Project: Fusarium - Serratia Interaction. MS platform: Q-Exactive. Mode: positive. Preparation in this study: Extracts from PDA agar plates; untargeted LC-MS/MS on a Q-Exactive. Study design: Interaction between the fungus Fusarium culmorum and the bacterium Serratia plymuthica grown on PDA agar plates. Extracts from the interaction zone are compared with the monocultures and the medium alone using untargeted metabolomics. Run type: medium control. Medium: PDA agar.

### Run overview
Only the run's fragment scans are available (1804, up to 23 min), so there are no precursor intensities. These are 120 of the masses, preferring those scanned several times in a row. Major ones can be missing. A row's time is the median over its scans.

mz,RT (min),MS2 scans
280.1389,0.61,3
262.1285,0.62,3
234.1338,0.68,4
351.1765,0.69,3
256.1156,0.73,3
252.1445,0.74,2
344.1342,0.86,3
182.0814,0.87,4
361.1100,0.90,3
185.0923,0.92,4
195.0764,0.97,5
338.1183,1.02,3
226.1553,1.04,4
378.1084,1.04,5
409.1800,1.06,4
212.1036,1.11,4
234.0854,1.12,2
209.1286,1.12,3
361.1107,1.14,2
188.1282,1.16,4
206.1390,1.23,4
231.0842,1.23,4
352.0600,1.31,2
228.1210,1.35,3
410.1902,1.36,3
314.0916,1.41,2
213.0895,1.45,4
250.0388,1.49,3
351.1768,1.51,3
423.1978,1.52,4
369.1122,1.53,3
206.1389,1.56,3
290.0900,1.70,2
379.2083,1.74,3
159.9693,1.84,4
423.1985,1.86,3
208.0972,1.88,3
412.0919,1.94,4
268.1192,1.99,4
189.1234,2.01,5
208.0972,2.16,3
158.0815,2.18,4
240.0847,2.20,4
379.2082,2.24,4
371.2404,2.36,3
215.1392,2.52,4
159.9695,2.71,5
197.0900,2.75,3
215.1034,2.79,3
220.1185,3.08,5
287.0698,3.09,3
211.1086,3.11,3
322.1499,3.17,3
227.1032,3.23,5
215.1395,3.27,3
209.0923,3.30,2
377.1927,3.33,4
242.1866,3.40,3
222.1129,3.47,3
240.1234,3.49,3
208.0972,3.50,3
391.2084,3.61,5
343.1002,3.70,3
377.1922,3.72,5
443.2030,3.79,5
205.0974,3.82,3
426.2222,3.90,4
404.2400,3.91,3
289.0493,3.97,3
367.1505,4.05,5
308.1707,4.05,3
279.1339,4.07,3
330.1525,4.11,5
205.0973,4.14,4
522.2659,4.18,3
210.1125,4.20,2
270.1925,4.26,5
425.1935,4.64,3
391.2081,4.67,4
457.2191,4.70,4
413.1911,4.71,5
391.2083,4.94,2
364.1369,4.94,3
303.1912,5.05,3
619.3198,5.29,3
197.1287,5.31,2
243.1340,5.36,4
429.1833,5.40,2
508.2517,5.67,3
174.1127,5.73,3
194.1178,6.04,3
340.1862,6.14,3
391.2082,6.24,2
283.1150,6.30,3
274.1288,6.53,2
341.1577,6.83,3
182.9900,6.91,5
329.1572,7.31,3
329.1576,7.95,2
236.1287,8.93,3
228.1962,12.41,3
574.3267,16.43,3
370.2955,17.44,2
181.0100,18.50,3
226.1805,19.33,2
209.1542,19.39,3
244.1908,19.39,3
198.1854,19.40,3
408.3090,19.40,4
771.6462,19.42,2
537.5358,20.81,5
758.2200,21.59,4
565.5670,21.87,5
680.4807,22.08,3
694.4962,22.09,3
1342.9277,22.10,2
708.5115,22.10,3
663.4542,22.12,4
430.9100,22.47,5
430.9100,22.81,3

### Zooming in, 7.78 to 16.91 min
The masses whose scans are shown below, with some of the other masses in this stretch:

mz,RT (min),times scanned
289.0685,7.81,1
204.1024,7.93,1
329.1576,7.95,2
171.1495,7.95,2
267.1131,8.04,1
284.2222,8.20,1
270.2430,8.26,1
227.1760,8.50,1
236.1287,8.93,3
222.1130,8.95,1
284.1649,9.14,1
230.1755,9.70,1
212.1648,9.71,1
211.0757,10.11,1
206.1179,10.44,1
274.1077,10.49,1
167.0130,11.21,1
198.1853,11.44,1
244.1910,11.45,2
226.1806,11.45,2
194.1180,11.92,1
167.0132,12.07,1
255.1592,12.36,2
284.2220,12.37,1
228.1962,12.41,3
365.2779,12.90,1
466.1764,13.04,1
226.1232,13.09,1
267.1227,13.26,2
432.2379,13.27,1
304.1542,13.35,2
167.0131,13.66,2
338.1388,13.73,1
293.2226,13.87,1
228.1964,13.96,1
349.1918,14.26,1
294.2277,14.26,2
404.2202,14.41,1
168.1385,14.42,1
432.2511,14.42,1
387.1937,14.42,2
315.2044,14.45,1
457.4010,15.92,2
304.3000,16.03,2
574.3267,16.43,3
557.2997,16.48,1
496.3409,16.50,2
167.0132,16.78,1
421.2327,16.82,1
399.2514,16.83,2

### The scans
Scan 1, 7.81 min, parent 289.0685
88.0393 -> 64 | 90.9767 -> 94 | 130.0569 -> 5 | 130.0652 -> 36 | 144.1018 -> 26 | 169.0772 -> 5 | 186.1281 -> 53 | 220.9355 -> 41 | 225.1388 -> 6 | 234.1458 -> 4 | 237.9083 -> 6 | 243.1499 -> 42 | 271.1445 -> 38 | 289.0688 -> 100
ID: By mass alone: 130.0652 C9H8N+, 88.0393 C3H6NO2+. Often a marker: 130.0652 (indole methylene); isomers are possible. No formula scored well. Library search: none.

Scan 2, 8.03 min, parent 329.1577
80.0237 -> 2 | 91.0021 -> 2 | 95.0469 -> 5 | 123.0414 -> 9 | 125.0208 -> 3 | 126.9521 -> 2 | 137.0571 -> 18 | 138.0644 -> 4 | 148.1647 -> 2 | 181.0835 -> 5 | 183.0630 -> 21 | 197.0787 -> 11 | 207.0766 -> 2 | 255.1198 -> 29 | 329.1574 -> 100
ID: C14H26NaO7+; most likely C14H26O7 as [M+Na]+. No structure assigned.
Peaks:
- 329.1574: C14H26NaO7+ (precursor)
- 255.1198: C11H20NaO5+ (C3H6O2 lost)
- 197.0787: C8H14NaO4+
- 183.0630: C7H12NaO4+
- 181.0835: C8H14NaO3+
- 137.0571: C6H10NaO2+
- 125.0208: C4H6NaO3+
- 123.0414: C5H8NaO2+
- 95.0469: C4H8NaO+
- 91.0021: C2H3O4+

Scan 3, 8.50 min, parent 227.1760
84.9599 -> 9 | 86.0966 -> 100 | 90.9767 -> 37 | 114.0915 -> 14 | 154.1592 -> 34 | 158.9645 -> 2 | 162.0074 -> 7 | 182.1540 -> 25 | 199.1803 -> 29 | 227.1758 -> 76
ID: C12H23N2O2+; most likely C12H22N2O2 as [M+H]+. No structure assigned. Class: Carboxylic acids and derivatives.
Peaks:
- 227.1758: C12H23N2O2+ (precursor)
- 199.1803: C11H23N2O+ (CO lost)
- 182.1540: C11H20NO+ (CH3NO lost)
- 154.1592: C10H20N+ (C2H3NO2 lost)
- 114.0915: C6H12NO+
- 86.0966: C5H12N+
Possible structures for C12H22N2O2 [M+H]+ (probability):
- Cyclo(L-leucyl-leucyl), CC(C)CC1NC(=O)C(CC(C)C)NC1=O (44%)
- Cyclo-(Leu-Ile), CCC(C)C1N=C(O)C(CC(C)C)N=C1O (10%)
- cyclo(L-isoleucyl-isoleucyl), CCC(C)C1NC(=O)C(C(C)CC)NC1=O (6%)
- something else (40%)

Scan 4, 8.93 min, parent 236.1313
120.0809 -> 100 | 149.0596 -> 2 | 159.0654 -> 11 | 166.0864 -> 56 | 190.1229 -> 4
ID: C13H18NO3+; most likely C13H17NO3 as [M+H]+. No structure assigned. Class: Carboxylic acids and derivatives.
Peaks:
- 166.0864: C9H12NO2+ (C4H6O lost)
- 120.0809: C8H10N+
Possible structures for C13H17NO3 [M+H]+ (probability):
- 2-(2-methylpropanoylamino)-3-phenylpropanoic acid, CC(C)C(=O)NC(Cc1ccccc1)C(=O)O (11%)
- Phe-C4:0, CCCC(=O)NC(Cc1ccccc1)C(=O)O (6%)
- something else (83%)

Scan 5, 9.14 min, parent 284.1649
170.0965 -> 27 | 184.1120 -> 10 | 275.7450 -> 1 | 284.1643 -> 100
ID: C18H22NO2+; most likely C18H21NO2 as [M+H]+. No structure assigned.
Peaks:
- 284.1643: C18H22NO2+ (precursor)
- 184.1120: C13H14N+
- 170.0965: C12H12N+

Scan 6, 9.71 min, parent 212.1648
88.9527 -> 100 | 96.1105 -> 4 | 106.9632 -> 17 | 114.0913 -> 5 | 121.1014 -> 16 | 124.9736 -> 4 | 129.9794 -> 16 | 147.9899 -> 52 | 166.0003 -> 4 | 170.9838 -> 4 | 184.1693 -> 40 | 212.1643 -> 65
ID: Tentative composition C12H22NO2+. Much of the strong signal is not assigned to this ion.

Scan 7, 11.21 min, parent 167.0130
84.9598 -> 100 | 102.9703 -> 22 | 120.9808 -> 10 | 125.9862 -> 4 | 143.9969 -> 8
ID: Reads as inorganic or metal-containing ion.

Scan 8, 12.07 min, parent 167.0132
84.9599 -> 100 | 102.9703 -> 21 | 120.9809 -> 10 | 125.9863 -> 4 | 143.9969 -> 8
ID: Reads as inorganic or metal-containing ion.

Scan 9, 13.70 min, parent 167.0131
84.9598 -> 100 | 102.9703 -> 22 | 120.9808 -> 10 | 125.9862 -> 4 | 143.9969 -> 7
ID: Reads as inorganic or metal-containing ion.

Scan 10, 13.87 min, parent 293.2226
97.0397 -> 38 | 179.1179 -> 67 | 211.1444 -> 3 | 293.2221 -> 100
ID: Tentative composition C17H29N2O2+.
Peaks:
- 293.2221: C17H29N2O2+ (precursor)
- 211.1444: C11H19N2O2+ (C6H10 lost)
- 179.1179: C10H15N2O+
- 97.0397: C4H5N2O+

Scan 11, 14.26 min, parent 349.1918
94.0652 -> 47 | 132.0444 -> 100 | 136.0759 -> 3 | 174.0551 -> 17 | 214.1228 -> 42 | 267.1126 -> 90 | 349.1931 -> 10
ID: C22H25N2O2+; most likely C22H24N2O2 as [M+H]+. No structure assigned. Class: Isoindoles and derivatives.
Peaks:
- 349.1931: C22H25N2O2+ (precursor)
- 267.1126: C16H15N2O2+ (C6H10 lost)
- 214.1228: C14H16NO+
- 174.0551: C10H8NO2+
- 132.0444: C8H6NO+
- 94.0652: C6H8N+
Possible structures for C22H24N2O2 [M+H]+ (probability):
- O=C(CC1c2ccccc2C(=O)N1C1CCCCC1)Nc1ccccc1 (in silico) (12%)
- something else (88%)

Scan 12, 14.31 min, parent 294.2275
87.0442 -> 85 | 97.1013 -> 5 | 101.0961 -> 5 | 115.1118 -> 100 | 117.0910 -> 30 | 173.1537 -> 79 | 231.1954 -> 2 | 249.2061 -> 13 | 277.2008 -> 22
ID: C14H32NO5+; most likely C14H28O5 as [M+NH4]+. No structure assigned.
Peaks:
- 277.2008: C14H29O5+ (NH3 lost)
- 249.2061: C13H29O4+ (CH3NO lost)
- 173.1537: C10H21O2+
- 117.0910: C6H13O2+
- 115.1118: C7H15O+
- 101.0961: C6H13O+
- 97.1013: C7H13+
- 87.0442: C4H7O2+
Possible structures for C14H28O5 [M+NH4]+ (probability):
- 2-[2-(2-butoxypropoxy)propoxy]propyl formate, CCCCOC(C)COC(C)COC(C)COC=O (9%)
- CCCCOCC(C)OCC(C)OCC(C)OC=O (in silico) (7%)
- CCCCOCCCOCCCOCCCOC=O (in silico) (3%)
- 2-[2-(2-butan-2-yloxypropoxy)propoxy]propyl formate, CCC(C)OC(C)COC(C)COC(C)COC=O (3%)
- something else (78%)

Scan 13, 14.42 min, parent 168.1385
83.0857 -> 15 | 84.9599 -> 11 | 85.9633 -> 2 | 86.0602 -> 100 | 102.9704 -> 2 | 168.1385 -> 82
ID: C10H18NO+; most likely C10H17NO as [M+H]+. No structure assigned.
Peaks:
- 168.1385: C10H18NO+ (precursor)
- 86.0602: C4H8NO+ (C6H10 lost)
- 83.0857: C6H11+ (C4H7NO lost)
Possible structures for C10H17NO [M+H]+ (probability):
- 1-Cyclohexylpyrrolidin-2-one, O=C1CCCN1C1CCCCC1 (11%)
- something else (89%)

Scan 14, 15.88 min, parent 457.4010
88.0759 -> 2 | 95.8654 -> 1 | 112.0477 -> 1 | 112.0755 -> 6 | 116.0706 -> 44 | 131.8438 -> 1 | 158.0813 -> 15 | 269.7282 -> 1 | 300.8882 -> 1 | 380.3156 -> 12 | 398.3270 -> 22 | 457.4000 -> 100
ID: Ion formula C26H53N2O4+; adduct and structure open.
Peaks:
- 457.4000: C26H53N2O4+ (precursor)
- 398.3270: C23H44NO4+ (C3H9N lost)
- 380.3156: C23H42NO3+
- 158.0813: C7H12NO3+
- 116.0706: C5H10NO2+
- 112.0755: C6H10NO+
- 88.0759: C4H10NO+

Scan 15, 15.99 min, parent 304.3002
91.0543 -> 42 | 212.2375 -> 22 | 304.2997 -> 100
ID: Ion formula C21H38N+; adduct and structure open. Class: Benzene and substituted derivatives.
Peaks:
- 304.2997: C21H38N+ (precursor)
- 212.2375: C14H30N+ (C7H8 lost)
- 91.0543: C7H7+

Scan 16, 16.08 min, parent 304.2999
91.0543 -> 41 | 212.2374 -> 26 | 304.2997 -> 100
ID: Benzododecinium, CCCCCCCCCCCC[N+](C)(C)Cc1ccccc1 or a close isomer (C21H38N, [M]+). Class: Benzene and substituted derivatives.
Peaks:
- 304.2997: C21H38N+ (precursor)
- 212.2374: C14H30N+ (C7H8 lost)
- 91.0543: C7H7+

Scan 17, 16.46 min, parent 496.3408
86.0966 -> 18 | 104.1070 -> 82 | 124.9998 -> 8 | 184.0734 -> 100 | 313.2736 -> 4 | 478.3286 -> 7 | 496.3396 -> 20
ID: Level 3: LPC 16:0 | C24H50NO7P | [M+H]+.
Peaks:
- 496.3396: C24H51NO7P+ (precursor)
- 478.3286: C24H49NO6P+ (H2O lost)
- 184.0734: C5H15NO4P+
- 124.9998: C2H6O4P+
- 104.1070: C5H14NO+
- 86.0966: C5H12N+

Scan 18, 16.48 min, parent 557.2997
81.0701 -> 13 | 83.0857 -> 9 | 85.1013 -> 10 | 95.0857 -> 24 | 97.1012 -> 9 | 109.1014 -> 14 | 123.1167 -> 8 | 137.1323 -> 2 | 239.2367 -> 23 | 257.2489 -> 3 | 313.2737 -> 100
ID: C25H49O11S+; most likely C25H48O11S as [M+H]+. No structure assigned. Class: Glycerolipids.
Peaks:
- 313.2737: C19H37O3+
- 239.2367: C16H31O+
- 123.1167: C9H15+
- 109.1014: C8H13+
- 97.1012: C7H13+
- 95.0857: C7H11+
- 85.1013: C6H13+
- 83.0857: C6H11+
- 81.0701: C6H9+

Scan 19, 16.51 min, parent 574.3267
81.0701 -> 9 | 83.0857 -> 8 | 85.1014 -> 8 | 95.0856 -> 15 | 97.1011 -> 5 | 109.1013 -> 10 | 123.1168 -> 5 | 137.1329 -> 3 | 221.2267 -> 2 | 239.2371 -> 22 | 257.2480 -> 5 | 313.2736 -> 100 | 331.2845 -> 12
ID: Appears at about the same time as scan 18, and together they fit one molecule, C25H48O11S, as [M+H]+ there and [M+NH4]+ here. A weak lead: SQMG 16:0, C25H48O11S, [M+NH4]+.
Peaks:
- 331.2845: C19H39O4+
- 313.2736: C19H37O3+
- 257.2480: C16H33O2+
- 239.2371: C16H31O+
- 123.1168: C9H15+
- 109.1013: C8H13+
- 97.1011: C7H13+
- 95.0856: C7H11+
- 85.1014: C6H13+
- 83.0857: C6H11+
- 81.0701: C6H9+

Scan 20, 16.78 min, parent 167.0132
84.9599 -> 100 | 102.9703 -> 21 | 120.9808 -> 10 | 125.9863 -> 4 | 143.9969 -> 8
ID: Reads as inorganic or metal-containing ion.

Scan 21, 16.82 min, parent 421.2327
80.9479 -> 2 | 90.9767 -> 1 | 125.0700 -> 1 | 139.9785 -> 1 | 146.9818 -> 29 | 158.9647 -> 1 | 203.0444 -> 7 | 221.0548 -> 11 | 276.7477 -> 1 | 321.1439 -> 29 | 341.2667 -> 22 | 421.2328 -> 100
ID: C18H39NaO7P+; most likely C18H39O7P as [M+Na]+. No structure assigned. Class: Organic phosphoric acids and derivatives.
Peaks:
- 421.2328: C18H39NaO7P+ (precursor)
- 341.2667: C18H38NaO4+ (HPO3 lost)
- 321.1439: C12H27NaO6P+
- 221.0548: C6H15NaO5P+
- 203.0444: C6H13NaO4P+
- 146.9818: C2H5NaO4P+
Possible structures for C18H39O7P [M+Na]+ (probability):
- Tri(butoxyethyl)phosphate, CCCCOCCOP(=O)(OCCOCCCC)OCCOCCCC (17%)
- something else (83%)

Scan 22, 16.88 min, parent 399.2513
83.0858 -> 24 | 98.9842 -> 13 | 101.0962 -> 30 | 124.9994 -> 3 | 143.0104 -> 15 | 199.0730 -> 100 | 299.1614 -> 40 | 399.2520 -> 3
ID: Elutes with scan 21, and together they fit one molecule, C18H39O7P, as [M+Na]+ there and [M+H]+ here. Tri(butoxyethyl)phosphate, C18H39O7P, [M+H]+, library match (level 2). SMILES CCCCOCCOP(=O)(OCCOCCCC)OCCOCCCC. Compound class: Organic acids and derivatives / Organic phosphoric acids and derivatives.
Peaks:
- 399.2520: C18H40O7P+ (precursor)
- 299.1614: C12H28O6P+ (piece *OP(=O)(OCCOCCCC)OCCOCCCC)
- 199.0730: C6H16O5P+
- 143.0104: C2H8O5P+
- 124.9994: C2H6O4P+
- 101.0962: C6H13O+ (piece *CCOCCCC)
- 98.9842: H4O4P+
- 83.0858: C6H11+

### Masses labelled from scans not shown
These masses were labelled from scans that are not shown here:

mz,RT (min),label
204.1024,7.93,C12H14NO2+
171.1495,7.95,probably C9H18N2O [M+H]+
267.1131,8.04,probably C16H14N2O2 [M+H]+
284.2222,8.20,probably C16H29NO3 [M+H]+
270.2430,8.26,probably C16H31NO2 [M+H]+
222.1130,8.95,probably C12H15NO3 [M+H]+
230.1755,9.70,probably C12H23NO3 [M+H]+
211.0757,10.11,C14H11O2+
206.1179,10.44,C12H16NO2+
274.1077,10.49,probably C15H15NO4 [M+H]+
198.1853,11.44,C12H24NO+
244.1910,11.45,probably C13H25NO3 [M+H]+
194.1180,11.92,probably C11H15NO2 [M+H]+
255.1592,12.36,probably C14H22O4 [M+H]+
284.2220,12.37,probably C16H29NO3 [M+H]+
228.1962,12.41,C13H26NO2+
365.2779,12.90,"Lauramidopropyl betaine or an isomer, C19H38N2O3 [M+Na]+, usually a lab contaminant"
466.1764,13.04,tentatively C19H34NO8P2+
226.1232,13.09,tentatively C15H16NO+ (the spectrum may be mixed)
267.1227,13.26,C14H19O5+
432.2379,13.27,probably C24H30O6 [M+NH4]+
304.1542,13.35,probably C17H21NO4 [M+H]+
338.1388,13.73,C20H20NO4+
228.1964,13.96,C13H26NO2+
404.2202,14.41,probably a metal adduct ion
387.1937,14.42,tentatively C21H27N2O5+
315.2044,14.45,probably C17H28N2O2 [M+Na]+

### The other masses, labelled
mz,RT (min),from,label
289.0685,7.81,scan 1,unknown
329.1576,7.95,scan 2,probably C14H26O7 [M+Na]+
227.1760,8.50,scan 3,probably C12H22N2O2 [M+H]+
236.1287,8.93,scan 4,probably C13H17NO3 [M+H]+
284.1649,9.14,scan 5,probably C18H21NO2 [M+H]+
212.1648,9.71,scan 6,tentatively C12H22NO2+ (the spectrum may be mixed)
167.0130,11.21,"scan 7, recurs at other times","probably an inorganic or metal-containing ion (perhaps background, or a peak's tail)"
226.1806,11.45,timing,probably [M+H-H2O]+ of the molecule that gives 244.1910 (C13H25NO3)
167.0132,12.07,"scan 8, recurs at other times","probably an inorganic or metal-containing ion (perhaps background, or a peak's tail)"
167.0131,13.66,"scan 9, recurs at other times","probably an inorganic or metal-containing ion (perhaps background, or a peak's tail)"
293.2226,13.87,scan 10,tentatively C17H29N2O2+
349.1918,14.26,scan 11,probably C22H24N2O2 [M+H]+
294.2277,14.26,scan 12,probably C14H28O5 [M+NH4]+
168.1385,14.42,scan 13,probably C10H17NO [M+H]+
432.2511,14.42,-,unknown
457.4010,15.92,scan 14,C26H53N2O4+
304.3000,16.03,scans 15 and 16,"Benzododecinium or an isomer, C21H38N [M]+, usually a lab contaminant"
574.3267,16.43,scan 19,"tentatively SQMG 16:0, C25H48O11S [M+NH4]+"
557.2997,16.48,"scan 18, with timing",probably [M+H]+ of the molecule that gives 574.3267 (tentatively SQMG 16:0)
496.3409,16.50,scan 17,"LPC 16:0, C24H50NO7P [M+H]+"
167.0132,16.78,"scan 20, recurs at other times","probably an inorganic or metal-containing ion (perhaps background, or a peak's tail)"
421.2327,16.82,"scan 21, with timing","probably [M+Na]+ of the molecule that gives 399.2514 (putatively Tri(butoxyethyl)phosphate), usually a lab contaminant"
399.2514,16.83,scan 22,"putatively Tri(butoxyethyl)phosphate, C18H39O7P [M+H]+, usually a lab contaminant"

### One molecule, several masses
- At 11.45 min, 2 masses probably come from one molecule, C13H25NO3: 244.1910 [M+H]+ and 226.1806 [M+H-H2O]+.
- At 16.43 min, 2 masses probably come from one molecule, tentatively SQMG 16:0 (C25H48O11S): 574.3267 [M+NH4]+ and 557.2997 [M+H]+.
- At 16.83 min, 2 masses probably come from one molecule, putatively Tri(butoxyethyl)phosphate (C18H39O7P), usually a lab contaminant: 399.2514 [M+H]+ and 421.2327 [M+Na]+.